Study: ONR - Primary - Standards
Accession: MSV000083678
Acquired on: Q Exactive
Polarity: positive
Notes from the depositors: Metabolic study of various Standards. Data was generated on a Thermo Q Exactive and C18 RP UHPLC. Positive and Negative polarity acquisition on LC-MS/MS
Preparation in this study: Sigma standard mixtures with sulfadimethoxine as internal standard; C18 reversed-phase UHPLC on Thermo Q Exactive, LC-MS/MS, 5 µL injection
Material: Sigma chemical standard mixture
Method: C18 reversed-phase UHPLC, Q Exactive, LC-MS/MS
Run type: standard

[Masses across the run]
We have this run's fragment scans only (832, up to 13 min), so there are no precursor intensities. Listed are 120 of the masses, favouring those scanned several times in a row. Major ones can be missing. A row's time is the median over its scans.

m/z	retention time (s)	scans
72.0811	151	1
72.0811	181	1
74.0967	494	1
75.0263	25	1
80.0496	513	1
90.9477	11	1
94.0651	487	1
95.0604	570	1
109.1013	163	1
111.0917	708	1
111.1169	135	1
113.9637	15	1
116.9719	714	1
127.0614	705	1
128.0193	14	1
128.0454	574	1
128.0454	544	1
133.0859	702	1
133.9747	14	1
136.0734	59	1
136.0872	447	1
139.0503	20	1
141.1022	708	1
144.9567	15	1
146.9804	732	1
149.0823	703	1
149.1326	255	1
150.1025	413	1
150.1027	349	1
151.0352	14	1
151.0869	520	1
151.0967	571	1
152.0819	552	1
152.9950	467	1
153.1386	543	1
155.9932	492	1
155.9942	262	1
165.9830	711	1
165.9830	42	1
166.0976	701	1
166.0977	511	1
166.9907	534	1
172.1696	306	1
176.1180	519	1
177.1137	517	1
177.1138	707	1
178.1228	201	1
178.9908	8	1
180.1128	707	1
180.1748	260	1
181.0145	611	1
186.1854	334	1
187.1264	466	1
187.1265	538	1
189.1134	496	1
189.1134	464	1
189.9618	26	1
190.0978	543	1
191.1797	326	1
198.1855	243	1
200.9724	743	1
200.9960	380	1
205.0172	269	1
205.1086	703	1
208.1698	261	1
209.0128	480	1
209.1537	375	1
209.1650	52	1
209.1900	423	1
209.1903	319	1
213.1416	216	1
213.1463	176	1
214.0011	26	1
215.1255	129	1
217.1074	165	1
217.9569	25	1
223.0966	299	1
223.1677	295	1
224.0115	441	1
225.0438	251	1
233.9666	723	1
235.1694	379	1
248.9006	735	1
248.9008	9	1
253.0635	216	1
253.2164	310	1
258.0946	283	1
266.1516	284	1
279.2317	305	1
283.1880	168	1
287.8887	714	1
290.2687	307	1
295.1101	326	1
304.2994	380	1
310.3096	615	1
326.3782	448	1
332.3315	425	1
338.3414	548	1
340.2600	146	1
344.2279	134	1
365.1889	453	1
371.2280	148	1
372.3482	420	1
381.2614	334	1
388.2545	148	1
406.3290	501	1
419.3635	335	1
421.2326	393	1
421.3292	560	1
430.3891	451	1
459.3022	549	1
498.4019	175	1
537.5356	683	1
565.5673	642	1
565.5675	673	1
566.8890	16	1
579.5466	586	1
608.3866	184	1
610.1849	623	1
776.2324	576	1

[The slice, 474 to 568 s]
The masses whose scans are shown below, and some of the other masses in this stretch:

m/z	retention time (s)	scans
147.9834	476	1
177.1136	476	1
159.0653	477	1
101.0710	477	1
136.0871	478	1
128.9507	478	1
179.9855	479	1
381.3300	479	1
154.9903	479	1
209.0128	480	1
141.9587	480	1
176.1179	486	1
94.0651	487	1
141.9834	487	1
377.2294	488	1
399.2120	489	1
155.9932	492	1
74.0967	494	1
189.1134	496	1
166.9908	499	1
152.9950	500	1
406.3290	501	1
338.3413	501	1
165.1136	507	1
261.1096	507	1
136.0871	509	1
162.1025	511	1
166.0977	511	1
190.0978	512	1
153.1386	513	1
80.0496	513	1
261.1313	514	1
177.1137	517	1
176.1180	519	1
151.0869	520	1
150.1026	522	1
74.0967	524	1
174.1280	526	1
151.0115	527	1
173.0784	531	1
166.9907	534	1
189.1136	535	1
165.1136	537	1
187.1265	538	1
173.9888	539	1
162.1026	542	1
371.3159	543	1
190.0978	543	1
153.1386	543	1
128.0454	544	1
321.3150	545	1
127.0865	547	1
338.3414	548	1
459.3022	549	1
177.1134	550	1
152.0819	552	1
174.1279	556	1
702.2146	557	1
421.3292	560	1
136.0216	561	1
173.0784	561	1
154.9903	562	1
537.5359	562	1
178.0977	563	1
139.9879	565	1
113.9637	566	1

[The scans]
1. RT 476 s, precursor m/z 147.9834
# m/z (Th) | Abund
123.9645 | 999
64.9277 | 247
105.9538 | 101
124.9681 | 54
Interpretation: Likely inorganic or metal-containing ion. (p = 0.80)

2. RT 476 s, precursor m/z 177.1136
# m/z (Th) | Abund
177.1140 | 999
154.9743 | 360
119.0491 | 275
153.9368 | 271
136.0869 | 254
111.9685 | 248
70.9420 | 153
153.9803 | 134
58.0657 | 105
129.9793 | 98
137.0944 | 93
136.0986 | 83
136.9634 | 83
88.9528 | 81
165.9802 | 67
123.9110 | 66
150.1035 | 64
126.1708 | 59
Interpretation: Composition C9H13N4+; not identified further. A better scan would help confirm this.

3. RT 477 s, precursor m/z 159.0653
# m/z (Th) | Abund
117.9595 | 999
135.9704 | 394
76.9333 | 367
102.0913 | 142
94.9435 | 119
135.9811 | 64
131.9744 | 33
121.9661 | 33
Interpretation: Likely inorganic or metal-containing ion. (p = 0.80)

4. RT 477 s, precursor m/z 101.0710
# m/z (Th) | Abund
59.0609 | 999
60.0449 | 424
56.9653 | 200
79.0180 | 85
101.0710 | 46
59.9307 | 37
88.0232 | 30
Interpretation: Ion formula probably C4H9N2O+. (p = 0.88).
Peaks:
- 59.0609 C2H7N2+ (C2H2O lost)
- 60.0449 C2H6NO+ (C2H3N lost)
- 101.0710 precursor

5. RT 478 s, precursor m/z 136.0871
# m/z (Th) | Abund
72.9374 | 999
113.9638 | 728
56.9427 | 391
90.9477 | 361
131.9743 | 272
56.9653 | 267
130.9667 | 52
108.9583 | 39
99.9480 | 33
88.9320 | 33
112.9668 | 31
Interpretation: Ion formula probably C7H10N3+. Some main peaks are unassigned, so the spectrum may be mixed.

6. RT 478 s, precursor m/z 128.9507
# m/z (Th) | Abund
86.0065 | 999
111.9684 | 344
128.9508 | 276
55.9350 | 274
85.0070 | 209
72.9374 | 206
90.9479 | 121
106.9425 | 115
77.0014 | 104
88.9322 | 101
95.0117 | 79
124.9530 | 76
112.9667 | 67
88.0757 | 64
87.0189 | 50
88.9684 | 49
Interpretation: Likely inorganic or metal-containing ion. (p = 0.80)

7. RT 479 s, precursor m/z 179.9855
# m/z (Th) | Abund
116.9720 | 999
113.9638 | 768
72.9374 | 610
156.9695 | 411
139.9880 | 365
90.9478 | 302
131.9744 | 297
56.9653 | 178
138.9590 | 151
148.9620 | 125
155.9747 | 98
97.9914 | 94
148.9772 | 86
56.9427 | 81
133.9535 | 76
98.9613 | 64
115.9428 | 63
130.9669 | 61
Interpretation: Probably not a sample metabolite as such: iron adduct ion, FeC5H6N3O+. (p = 0.97)

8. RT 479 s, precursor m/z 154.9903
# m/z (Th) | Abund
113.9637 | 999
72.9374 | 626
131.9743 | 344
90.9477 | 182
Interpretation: Likely inorganic or metal-containing ion. (p = 0.80)

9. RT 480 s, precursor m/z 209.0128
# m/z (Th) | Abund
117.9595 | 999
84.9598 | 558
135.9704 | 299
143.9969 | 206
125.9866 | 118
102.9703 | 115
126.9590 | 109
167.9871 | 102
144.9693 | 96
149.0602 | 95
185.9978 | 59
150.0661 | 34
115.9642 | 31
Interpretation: Likely inorganic or metal-containing ion. (p = 0.80)

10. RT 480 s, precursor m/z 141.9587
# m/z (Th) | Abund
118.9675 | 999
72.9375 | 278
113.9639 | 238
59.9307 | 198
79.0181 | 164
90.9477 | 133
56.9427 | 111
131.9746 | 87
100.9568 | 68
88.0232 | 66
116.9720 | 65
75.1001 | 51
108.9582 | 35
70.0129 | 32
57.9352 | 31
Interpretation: Likely inorganic or metal-containing ion. (p = 0.80)

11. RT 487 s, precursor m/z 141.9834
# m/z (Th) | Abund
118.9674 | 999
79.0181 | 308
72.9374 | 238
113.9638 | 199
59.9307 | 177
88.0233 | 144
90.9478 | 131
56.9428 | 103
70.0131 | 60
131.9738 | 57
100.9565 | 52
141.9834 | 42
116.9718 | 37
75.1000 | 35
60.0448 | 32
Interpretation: Likely inorganic or metal-containing ion. (p = 0.80)

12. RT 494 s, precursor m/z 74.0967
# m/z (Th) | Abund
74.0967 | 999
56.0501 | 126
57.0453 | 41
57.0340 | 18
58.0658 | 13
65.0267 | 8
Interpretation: Ion formula probably C4H12N+. A better scan would help confirm this.

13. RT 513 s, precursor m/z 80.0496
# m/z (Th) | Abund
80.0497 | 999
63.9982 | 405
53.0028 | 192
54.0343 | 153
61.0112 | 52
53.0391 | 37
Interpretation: Ion formula probably C5H6N+.

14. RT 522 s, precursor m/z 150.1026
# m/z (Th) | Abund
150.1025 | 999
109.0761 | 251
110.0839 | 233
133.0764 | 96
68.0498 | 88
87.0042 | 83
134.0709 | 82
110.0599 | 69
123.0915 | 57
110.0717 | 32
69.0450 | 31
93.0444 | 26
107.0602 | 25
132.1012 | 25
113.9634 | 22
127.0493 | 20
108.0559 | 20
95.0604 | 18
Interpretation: Composition C8H12N3+; not identified further. (p = 0.98).
Peaks:
- 68.0498 C4H6N+ (C4H6N2 lost)
- 69.0450 C3H5N2+ (C5H7N lost)
- 93.0444 C5H5N2+ (C3H7N lost)
- 95.0604 C5H7N2+ (C3H5N lost)
- 107.0602 C6H7N2+ (C2H5N lost)
- 108.0559 C5H6N3+ (C3H6 lost)
- 109.0761 C6H9N2+ (C2H3N lost)
- 110.0717 C5H8N3+ (C3H4 lost)
- 123.0915 C7H11N2+ (HCN lost)
- 133.0764 C8H9N2+ (NH3 lost)
- 134.0709 C7H8N3+ (CH4 lost)
- 150.1025 precursor

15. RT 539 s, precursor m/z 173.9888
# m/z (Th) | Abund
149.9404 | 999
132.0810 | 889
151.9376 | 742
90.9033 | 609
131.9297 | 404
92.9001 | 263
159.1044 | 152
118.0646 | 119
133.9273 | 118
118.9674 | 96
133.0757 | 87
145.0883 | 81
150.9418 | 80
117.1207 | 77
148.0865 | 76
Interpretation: Likely inorganic or metal-containing ion. (p = 0.80)

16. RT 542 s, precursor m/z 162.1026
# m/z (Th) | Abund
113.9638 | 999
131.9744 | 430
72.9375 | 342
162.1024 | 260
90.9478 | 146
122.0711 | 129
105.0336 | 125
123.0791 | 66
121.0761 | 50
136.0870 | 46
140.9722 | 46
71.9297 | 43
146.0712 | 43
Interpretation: Ion formula probably C9H12N3+. This spectrum alone may not be enough to confirm it. Some main peaks are unassigned, so the spectrum may be mixed.

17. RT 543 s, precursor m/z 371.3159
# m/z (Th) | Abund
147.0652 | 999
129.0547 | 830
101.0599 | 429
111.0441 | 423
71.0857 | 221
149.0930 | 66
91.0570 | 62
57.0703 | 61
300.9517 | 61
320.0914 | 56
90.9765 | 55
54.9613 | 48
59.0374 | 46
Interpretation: Putatively Di(2-ethylhexyl) adipate (C22H42O4, [M+H]+): CCCCC(CC)COC(=O)CCCCC(=O)OCC(CC)CCCC. Belongs to Lipids and lipid-like molecules / Fatty Acyls.
Peaks:
- 57.0703 C4H9+
- 71.0857 C5H11+
- 101.0599 C5H9O2+
- 111.0441 C6H7O2+
- 129.0547 C6H9O3+
- 147.0652 C6H11O4+

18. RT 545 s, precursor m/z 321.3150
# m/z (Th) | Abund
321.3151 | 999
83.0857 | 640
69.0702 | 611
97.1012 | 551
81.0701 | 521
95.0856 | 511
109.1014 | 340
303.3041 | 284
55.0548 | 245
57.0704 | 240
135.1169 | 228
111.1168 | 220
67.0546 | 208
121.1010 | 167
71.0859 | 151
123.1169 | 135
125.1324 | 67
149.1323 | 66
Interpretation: Composition C22H41O+; not identified further. (p = 1.00). Class: Fatty Acyls.
Peaks:
- 55.0548 C4H7+
- 57.0704 C4H9+
- 67.0546 C5H7+
- 69.0702 C5H9+
- 71.0859 C5H11+
- 81.0701 C6H9+
- 83.0857 C6H11+
- 95.0856 C7H11+
- 97.1012 C7H13+
- 109.1014 C8H13+
- 111.1168 C8H15+
- 121.1010 C9H13+
- 123.1169 C9H15+ (C13H26O lost)
- 125.1324 C9H17+ (C13H24O lost)
- 135.1169 C10H15+ (C12H26O lost)
- 149.1323 C11H17+ (C11H24O lost)
- 303.3041 C22H39+ (H2O lost)
- 321.3151 precursor

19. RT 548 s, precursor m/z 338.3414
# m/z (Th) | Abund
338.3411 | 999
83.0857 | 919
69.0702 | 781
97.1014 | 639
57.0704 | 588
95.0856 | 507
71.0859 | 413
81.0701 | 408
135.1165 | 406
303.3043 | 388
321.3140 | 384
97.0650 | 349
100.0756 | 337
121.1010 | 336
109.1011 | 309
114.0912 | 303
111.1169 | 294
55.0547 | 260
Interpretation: [M+H]+ of FA 22:1 amide, C22H43NO; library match, given at the level the spectrum supports. (fatty acid amide).
Peaks:
- 55.0547 C4H7+
- 57.0704 C4H9+
- 69.0702 C5H9+
- 71.0859 C5H11+
- 81.0701 C6H9+
- 83.0857 C6H11+
- 95.0856 C7H11+
- 97.0650 C6H9O+
- 97.1014 C7H13+
- 100.0756 C5H10NO+
- 109.1011 C8H13+
- 111.1169 C8H15+
- 114.0912 C6H12NO+
- 121.1010 C9H13+
- 135.1165 C10H15+
- 303.3043 C22H39+ (H2O + NH3 lost)
- 338.3411 precursor

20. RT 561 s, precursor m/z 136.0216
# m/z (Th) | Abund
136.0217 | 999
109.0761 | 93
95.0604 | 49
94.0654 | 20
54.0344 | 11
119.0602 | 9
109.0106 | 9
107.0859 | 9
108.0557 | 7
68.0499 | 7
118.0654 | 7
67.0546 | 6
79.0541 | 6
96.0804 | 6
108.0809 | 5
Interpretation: Ion formula probably C7H6NS+.

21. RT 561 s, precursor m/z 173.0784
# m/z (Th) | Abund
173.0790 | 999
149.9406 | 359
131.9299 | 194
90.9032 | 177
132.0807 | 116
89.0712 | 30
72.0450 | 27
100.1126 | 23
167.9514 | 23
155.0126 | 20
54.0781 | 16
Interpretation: Likely inorganic or metal-containing ion. (p = 0.80)

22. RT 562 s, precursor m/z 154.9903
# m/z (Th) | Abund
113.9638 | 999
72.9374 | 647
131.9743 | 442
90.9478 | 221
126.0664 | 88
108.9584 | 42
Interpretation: Likely inorganic or metal-containing ion. (p = 0.80)

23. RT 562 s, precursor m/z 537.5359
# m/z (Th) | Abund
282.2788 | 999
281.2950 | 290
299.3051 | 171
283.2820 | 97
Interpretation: Tentatively N-[2-(hexadecanoylamino)ethyl]hexadecanamide, CCCCCCCCCCCCCCCC(=O)NCCNC(=O)CCCCCCCCCCCCCCC or a related isomer (C34H68N2O2, [M+H]+). (p = 0.68). Class: Fatty Acyls.
Peaks:
- 281.2950 C18H37N2+
- 282.2788 C18H36NO+
- 299.3051 C18H39N2O+

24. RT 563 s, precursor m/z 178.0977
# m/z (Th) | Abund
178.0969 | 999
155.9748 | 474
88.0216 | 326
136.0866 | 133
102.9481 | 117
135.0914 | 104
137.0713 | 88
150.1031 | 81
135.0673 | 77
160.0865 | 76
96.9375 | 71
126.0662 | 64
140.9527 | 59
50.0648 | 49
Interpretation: Ion formula probably C9H12N3O+. This spectrum alone may not be enough to confirm it.

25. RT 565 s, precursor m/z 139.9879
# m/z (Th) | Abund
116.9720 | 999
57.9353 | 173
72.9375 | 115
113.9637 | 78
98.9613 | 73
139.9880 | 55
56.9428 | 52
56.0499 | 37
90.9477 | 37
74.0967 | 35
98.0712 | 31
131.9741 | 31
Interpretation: Likely inorganic or metal-containing ion. (p = 0.80)

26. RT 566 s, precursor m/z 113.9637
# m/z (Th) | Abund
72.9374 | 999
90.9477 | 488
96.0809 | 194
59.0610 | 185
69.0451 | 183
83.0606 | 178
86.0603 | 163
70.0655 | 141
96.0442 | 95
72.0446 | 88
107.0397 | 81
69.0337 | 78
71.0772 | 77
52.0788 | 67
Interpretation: Probably not a sample metabolite as such: iron adduct ion, FeC2H4NO+. (p = 0.97)

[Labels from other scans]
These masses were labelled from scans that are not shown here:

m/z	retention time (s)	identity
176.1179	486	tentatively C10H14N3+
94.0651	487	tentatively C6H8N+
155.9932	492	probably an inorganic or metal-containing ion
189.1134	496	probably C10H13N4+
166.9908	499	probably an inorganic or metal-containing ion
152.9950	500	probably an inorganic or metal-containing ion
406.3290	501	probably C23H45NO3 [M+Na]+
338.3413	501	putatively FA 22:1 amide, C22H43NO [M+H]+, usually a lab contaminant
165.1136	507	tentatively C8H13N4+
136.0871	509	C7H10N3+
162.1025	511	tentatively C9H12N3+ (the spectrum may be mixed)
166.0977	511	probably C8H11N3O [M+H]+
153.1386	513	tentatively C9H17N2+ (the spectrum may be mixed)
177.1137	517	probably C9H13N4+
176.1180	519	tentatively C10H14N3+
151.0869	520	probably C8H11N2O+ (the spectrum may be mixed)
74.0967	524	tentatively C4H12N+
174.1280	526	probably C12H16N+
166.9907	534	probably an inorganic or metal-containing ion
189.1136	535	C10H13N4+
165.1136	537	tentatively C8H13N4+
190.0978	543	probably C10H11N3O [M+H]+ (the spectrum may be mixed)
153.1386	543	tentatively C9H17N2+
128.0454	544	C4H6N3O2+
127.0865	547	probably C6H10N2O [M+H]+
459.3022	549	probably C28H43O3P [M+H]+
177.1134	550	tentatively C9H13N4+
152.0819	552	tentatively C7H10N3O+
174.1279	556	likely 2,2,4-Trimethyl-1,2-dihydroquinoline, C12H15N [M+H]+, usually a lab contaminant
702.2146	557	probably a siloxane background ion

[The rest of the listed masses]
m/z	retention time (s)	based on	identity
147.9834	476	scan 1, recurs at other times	probably an inorganic or metal-containing ion (perhaps background, or a peak's tail)
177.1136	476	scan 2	probably C9H13N4+
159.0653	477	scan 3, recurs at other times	probably an inorganic or metal-containing ion (perhaps background, or a peak's tail)
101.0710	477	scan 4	tentatively C4H9N2O+
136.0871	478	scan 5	tentatively C7H10N3+ (the spectrum may be mixed)
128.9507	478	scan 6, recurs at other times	probably an inorganic or metal-containing ion (perhaps background, or a peak's tail)
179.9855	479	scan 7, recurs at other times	probably an iron adduct ion (perhaps background, or a peak's tail)
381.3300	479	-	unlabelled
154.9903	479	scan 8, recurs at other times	probably an inorganic or metal-containing ion (perhaps background, or a peak's tail)
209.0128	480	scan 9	probably an inorganic or metal-containing ion
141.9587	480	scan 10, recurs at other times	probably an inorganic or metal-containing ion (perhaps background, or a peak's tail)
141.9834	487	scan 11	probably an inorganic or metal-containing ion
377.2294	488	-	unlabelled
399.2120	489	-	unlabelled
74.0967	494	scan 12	tentatively C4H12N+
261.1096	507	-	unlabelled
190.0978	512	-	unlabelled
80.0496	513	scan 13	tentatively C5H6N+
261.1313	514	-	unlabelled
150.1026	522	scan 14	C8H12N3+
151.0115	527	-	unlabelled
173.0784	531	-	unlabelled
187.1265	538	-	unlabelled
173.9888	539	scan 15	probably an inorganic or metal-containing ion
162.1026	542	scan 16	tentatively C9H12N3+ (the spectrum may be mixed)
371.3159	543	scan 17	putatively Di(2-ethylhexyl) adipate, C22H42O4 [M+H]+, usually a lab contaminant
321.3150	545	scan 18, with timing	probably [M+H-NH3]+ of the molecule that gives 338.3414 (putatively FA 22:1 amide), usually a lab contaminant
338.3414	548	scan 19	putatively FA 22:1 amide, C22H43NO [M+H]+, usually a lab contaminant
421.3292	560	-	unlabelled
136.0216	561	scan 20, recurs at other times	tentatively C7H6NS+ (perhaps background, or a peak's tail)
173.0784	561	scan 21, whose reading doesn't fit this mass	unlabelled
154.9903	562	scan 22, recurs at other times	probably an inorganic or metal-containing ion (perhaps background, or a peak's tail)
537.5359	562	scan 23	tentatively N-[2-(hexadecanoylamino)ethyl]hexadecanamide or an isomer, C34H68N2O2 [M+H]+, usually a lab contaminant
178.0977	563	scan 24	tentatively C9H12N3O+
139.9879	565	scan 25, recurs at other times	probably an inorganic or metal-containing ion (perhaps background, or a peak's tail)
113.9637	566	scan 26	probably an iron adduct ion

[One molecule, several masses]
- At 548 s, 2 masses probably come from one molecule, putatively FA 22:1 amide (C22H43NO), usually a lab contaminant: 338.3414 [M+H]+ and 321.3150 [M+H-NH3]+.